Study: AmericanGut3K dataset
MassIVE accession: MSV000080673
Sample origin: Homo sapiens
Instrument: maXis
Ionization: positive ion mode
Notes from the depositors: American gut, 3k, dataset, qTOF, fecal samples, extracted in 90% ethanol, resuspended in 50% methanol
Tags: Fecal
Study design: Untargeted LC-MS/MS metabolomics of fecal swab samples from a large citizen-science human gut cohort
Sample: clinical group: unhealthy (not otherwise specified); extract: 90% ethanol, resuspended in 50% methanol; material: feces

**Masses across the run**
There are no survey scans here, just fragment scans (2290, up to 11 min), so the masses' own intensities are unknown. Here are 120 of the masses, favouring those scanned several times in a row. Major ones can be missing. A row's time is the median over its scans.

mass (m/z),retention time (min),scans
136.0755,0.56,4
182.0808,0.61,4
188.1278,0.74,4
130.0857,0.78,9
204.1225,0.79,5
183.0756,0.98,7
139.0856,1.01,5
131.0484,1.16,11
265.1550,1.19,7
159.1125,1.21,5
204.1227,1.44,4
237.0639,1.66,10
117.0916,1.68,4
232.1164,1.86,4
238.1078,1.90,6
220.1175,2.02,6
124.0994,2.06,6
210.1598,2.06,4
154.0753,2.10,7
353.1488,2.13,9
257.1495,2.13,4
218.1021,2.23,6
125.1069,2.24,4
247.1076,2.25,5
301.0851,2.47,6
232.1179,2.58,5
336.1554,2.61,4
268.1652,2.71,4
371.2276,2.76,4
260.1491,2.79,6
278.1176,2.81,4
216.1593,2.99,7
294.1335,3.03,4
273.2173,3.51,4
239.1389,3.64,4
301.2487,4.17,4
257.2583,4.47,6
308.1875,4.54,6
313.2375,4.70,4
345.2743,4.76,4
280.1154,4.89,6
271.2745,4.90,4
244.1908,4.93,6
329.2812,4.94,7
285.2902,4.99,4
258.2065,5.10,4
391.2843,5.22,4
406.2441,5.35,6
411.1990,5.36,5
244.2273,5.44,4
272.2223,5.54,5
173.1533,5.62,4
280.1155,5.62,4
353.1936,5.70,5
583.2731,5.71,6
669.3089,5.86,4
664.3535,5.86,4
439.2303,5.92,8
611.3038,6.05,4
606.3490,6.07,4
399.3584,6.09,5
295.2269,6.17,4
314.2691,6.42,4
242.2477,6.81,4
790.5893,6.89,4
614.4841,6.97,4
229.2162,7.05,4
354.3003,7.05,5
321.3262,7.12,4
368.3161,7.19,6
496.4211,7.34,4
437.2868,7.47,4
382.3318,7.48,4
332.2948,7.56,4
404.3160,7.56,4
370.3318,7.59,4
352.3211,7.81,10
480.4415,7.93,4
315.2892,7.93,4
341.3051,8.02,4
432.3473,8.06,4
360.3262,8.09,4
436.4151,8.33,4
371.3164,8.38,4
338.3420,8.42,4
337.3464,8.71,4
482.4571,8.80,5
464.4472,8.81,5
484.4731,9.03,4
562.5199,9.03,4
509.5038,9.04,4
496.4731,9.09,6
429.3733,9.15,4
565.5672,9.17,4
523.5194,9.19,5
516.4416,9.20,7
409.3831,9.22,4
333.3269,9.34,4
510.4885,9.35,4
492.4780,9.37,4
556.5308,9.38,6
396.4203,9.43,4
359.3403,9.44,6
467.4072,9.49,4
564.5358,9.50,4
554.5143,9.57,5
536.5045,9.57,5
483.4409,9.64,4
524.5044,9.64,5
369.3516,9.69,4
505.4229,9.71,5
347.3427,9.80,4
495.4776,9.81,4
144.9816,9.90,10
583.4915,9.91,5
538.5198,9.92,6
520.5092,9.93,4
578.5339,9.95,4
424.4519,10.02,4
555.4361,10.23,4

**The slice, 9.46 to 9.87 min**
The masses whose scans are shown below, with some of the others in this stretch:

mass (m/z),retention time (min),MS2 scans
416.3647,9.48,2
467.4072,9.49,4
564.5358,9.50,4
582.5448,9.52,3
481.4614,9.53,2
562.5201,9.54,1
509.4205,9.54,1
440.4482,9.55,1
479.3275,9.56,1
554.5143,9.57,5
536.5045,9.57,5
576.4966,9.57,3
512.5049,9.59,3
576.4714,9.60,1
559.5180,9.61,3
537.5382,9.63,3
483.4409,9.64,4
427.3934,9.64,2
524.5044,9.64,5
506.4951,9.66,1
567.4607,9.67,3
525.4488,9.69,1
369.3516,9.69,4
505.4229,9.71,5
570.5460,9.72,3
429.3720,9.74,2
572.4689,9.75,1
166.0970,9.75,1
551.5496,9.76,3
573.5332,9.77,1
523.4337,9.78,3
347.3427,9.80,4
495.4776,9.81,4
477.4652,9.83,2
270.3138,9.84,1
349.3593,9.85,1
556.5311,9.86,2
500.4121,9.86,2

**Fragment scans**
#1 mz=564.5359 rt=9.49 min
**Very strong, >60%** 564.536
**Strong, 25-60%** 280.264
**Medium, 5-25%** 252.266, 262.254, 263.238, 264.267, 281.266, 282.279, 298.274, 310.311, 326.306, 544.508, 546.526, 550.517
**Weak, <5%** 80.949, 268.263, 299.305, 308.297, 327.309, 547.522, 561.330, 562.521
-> ceramide; Cer 18:1;O2/18:1; C36H69NO3; [M+H]+.
Fragment ions:
- m/z 264.267 C18H34N+
- m/z 268.263 C17H34NO+
- m/z 282.279 C18H36NO+
- m/z 298.274 C18H36NO2+
- m/z 550.517 C35H68NO3+ (CH2 lost)
- m/z 564.536 C36H70NO3+ precursor

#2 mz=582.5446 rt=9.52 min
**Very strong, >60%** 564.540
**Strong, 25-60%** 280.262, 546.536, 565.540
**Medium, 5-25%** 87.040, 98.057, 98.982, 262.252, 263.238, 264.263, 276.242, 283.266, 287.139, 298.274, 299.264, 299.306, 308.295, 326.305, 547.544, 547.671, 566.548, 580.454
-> Composition C36H72NO4+; not identified further.

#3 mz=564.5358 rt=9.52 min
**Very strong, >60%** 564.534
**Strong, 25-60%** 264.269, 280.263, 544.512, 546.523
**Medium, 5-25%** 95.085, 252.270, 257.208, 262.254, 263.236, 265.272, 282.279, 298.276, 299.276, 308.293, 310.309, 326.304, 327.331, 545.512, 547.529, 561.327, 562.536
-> [M+H]+ of Cer 18:1;O2/18:1, C36H69NO3 (rule-based lipid annotation). Double-bond positions are not determined.
Fragment ions:
- m/z 95.085 C7H11+
- m/z 263.236 C18H31O+
- m/z 280.263 C18H34NO+
- m/z 282.279 C18H36NO+
- m/z 308.293 C20H38NO+
- m/z 310.309 C20H40NO+
- m/z 326.304 C20H40NO2+
- m/z 546.523 C36H68NO2+ (H2O lost)
- m/z 564.534 C36H70NO3+ precursor

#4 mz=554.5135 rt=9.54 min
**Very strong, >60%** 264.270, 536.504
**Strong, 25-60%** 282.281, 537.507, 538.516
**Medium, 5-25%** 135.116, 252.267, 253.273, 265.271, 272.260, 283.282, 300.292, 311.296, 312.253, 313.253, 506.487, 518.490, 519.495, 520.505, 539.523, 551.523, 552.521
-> Composition C34H68NO4+; not identified further. A better scan would help confirm this.

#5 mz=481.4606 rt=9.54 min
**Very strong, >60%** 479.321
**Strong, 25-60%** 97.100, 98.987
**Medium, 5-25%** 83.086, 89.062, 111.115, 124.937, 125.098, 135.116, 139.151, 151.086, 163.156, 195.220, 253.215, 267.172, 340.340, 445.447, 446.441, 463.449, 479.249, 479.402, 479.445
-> Mass differences fit H2O to 463.449. Low-mass fragments fit 135.116 C10H15+, 97.100 C7H13+. No confident formula. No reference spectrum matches.

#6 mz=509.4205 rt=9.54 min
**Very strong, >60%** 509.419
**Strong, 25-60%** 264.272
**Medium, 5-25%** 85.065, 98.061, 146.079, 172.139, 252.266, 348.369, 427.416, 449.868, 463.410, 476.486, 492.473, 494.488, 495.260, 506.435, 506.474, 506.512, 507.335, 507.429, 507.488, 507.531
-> Low-mass fragments fit 85.065 C5H9O+. No confident formula. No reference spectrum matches.

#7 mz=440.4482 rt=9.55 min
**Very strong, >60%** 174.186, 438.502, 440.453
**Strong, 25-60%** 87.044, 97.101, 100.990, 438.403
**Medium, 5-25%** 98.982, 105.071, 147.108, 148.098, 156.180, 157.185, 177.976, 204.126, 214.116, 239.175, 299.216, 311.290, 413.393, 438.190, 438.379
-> Low-mass fragments fit 97.101 C7H13+, 87.044 C4H7O2+. No confident formula. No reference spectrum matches.

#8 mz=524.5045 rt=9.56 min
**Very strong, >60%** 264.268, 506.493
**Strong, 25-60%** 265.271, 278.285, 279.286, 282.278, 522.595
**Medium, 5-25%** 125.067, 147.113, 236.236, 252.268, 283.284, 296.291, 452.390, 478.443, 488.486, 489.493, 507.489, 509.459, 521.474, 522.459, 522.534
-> ceramide; Cer 33:1;O2; C33H65NO3; [M+H]+.
Fragment ions:
- m/z 236.236 C16H30N+
- m/z 252.268 C17H34N+
- m/z 264.268 C18H34N+
- m/z 282.278 C18H36NO+
- m/z 506.493 C33H64NO2+ (H2O lost)

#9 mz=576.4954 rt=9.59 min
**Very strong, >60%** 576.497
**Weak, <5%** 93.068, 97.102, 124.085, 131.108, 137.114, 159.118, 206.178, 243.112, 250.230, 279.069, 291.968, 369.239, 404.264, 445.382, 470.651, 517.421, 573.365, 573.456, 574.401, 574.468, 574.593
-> Composition C34H67NNaO4+; not identified further. Another ion of the same compound would help confirm this.

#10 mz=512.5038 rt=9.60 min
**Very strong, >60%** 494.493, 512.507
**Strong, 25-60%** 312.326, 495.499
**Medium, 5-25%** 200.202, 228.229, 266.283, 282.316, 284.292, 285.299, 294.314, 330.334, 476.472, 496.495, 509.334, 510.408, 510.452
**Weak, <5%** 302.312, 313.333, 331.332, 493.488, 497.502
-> Mass differences fit H2O to 494.493. Formula candidates: C32H66NO3+, score 0.96. The first would be C32H65NO3 as [M+H]+. Under C32H66NO3+: fragments: 494.493 C32H64NO2+, 330.334 C20H44NO2+, 312.326 C20H42NO+, 294.314 C20H40N+, 266.283 C18H36N+. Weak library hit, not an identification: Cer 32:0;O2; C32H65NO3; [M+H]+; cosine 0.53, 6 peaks.

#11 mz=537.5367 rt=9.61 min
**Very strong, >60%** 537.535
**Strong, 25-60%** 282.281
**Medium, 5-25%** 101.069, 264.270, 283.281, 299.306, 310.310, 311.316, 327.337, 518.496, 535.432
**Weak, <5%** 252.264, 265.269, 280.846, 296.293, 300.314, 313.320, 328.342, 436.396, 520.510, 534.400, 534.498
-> Tentative composition C34H69N2O2+. A better scan would help confirm this.

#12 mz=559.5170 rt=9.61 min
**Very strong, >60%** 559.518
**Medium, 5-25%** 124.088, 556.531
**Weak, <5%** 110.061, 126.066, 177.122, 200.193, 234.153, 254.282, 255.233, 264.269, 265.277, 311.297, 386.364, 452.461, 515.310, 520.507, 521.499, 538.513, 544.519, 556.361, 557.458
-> Composition C34H68N2NaO2+; not identified further. Another ion of the same compound would help confirm this.

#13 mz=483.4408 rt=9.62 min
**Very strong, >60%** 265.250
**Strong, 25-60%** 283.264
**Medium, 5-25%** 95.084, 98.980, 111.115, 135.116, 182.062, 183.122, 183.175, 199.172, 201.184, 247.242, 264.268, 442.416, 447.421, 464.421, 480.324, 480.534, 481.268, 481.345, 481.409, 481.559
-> Composition C30H59O4+; not identified further.

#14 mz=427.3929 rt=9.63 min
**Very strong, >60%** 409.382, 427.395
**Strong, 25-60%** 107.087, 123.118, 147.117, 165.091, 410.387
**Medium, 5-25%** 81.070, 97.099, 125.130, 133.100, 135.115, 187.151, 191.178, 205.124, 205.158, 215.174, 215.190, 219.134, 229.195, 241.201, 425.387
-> Mass differences fit H2O to 409.382. Low-mass fragments fit 133.100 C10H13+, 81.070 C6H9+. No confident formula. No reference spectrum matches.

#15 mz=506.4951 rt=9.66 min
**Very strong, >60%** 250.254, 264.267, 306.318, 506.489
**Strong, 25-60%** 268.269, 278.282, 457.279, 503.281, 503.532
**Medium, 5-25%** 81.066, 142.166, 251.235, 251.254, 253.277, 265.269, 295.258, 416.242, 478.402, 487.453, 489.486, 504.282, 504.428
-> Tentative composition C33H64NO2+. A better scan would help confirm this.

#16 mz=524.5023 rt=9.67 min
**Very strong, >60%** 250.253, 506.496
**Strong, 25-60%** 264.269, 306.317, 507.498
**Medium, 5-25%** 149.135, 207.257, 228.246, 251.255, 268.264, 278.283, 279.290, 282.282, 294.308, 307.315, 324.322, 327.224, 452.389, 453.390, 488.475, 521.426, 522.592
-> Composition C33H66NO3+; not identified further. A better scan would help confirm this.

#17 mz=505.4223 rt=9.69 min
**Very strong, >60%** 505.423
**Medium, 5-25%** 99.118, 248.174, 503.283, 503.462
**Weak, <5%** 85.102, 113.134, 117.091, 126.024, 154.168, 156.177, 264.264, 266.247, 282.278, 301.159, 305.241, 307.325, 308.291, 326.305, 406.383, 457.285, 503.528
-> Composition C30H58NaO4+; not identified further. Another ion of the same compound would help confirm this.

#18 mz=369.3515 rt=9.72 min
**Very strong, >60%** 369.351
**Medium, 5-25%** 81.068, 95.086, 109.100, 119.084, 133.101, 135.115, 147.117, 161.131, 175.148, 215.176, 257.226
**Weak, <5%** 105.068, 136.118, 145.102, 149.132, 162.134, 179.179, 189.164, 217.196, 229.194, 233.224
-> Composition C27H45+; not identified further. A better scan would help confirm this. Estimated probability 0.98.
Fragment ions:
- m/z 109.100 C8H13+
- m/z 133.101 C10H13+
- m/z 147.117 C11H15+
- m/z 149.132 C11H17+
- m/z 161.131 C12H17+
- m/z 175.148 C13H19+ (C14H26 lost)
- m/z 179.179 C13H23+ (C14H22 lost)
- m/z 189.164 C14H21+ (C13H24 lost)
- m/z 229.194 C17H25+ (C10H20 lost)
- m/z 257.226 C19H29+ (C8H16 lost)
- m/z 369.351 C27H45+ precursor

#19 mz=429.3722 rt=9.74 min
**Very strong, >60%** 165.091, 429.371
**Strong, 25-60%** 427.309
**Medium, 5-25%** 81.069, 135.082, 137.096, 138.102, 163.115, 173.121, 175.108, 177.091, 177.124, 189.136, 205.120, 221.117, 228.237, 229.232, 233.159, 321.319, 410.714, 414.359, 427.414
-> Composition C29H49O2+; not identified further.

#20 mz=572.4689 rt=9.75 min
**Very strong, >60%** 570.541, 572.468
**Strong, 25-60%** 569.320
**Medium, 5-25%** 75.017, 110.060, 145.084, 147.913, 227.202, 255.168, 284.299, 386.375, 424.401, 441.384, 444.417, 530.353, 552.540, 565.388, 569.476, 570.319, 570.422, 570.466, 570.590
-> Low-mass fragments fit 110.060 C6H8NO+. No confident formula. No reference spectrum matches.

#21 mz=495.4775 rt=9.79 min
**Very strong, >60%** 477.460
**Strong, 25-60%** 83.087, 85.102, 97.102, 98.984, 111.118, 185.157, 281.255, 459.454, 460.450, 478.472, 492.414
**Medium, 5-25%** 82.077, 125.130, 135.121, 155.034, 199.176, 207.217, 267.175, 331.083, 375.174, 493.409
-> Tentative composition C32H63O3+.

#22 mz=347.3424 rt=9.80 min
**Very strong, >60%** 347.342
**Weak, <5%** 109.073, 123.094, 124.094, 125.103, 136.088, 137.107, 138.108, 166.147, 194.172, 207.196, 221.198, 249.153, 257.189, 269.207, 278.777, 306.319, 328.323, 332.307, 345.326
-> Tentative composition C23H43N2+. A better scan would help confirm this.

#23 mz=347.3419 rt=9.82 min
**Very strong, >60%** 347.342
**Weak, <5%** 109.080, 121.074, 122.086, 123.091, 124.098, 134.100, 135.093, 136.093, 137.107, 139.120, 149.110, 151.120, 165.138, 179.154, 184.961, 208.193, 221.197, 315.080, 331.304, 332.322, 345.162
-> Tentative composition C23H43N2+.

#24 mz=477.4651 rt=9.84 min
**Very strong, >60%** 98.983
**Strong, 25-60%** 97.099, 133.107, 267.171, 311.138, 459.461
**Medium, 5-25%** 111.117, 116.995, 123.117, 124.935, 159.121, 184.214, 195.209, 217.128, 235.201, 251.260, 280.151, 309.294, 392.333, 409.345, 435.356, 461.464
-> Tentative composition C32H61O2+. Another ion of the same compound would help confirm this. Much of the strong signal is not assigned to this ion.

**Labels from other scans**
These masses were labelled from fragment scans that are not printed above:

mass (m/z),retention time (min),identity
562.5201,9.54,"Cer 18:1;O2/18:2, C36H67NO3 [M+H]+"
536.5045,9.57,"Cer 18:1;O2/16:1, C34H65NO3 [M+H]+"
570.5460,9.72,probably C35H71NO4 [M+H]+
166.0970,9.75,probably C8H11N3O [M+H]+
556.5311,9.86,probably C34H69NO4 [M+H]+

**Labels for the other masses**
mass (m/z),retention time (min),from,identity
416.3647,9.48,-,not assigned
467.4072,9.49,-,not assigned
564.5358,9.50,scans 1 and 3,"Cer 18:1;O2/18:1, C36H69NO3 [M+H]+"
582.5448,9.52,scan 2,probably C36H72NO4+
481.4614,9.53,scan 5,not assigned
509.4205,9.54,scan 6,not assigned
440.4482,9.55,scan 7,not assigned
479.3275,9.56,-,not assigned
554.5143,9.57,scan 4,probably C34H68NO4+
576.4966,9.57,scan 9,probably C34H67NNaO4+
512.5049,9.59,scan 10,not assigned
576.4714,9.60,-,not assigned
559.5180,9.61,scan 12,probably C34H68N2NaO2+
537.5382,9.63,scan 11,tentatively C34H69N2O2+
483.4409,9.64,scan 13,probably C30H59O4+
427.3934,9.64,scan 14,not assigned
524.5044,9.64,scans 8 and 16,"Cer 33:1;O2, C33H65NO3 [M+H]+"
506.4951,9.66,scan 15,tentatively C33H64NO2+
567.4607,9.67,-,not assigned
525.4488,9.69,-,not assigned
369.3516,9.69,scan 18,probably C27H45+
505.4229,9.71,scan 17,probably C30H58NaO4+
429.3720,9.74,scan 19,probably C29H49O2+
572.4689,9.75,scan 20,not assigned
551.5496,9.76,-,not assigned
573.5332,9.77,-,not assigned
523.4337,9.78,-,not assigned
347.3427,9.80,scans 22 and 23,tentatively C23H43N2+
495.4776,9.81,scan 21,tentatively C32H63O3+
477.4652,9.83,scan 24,tentatively C32H61O2+ (the spectrum may be mixed)
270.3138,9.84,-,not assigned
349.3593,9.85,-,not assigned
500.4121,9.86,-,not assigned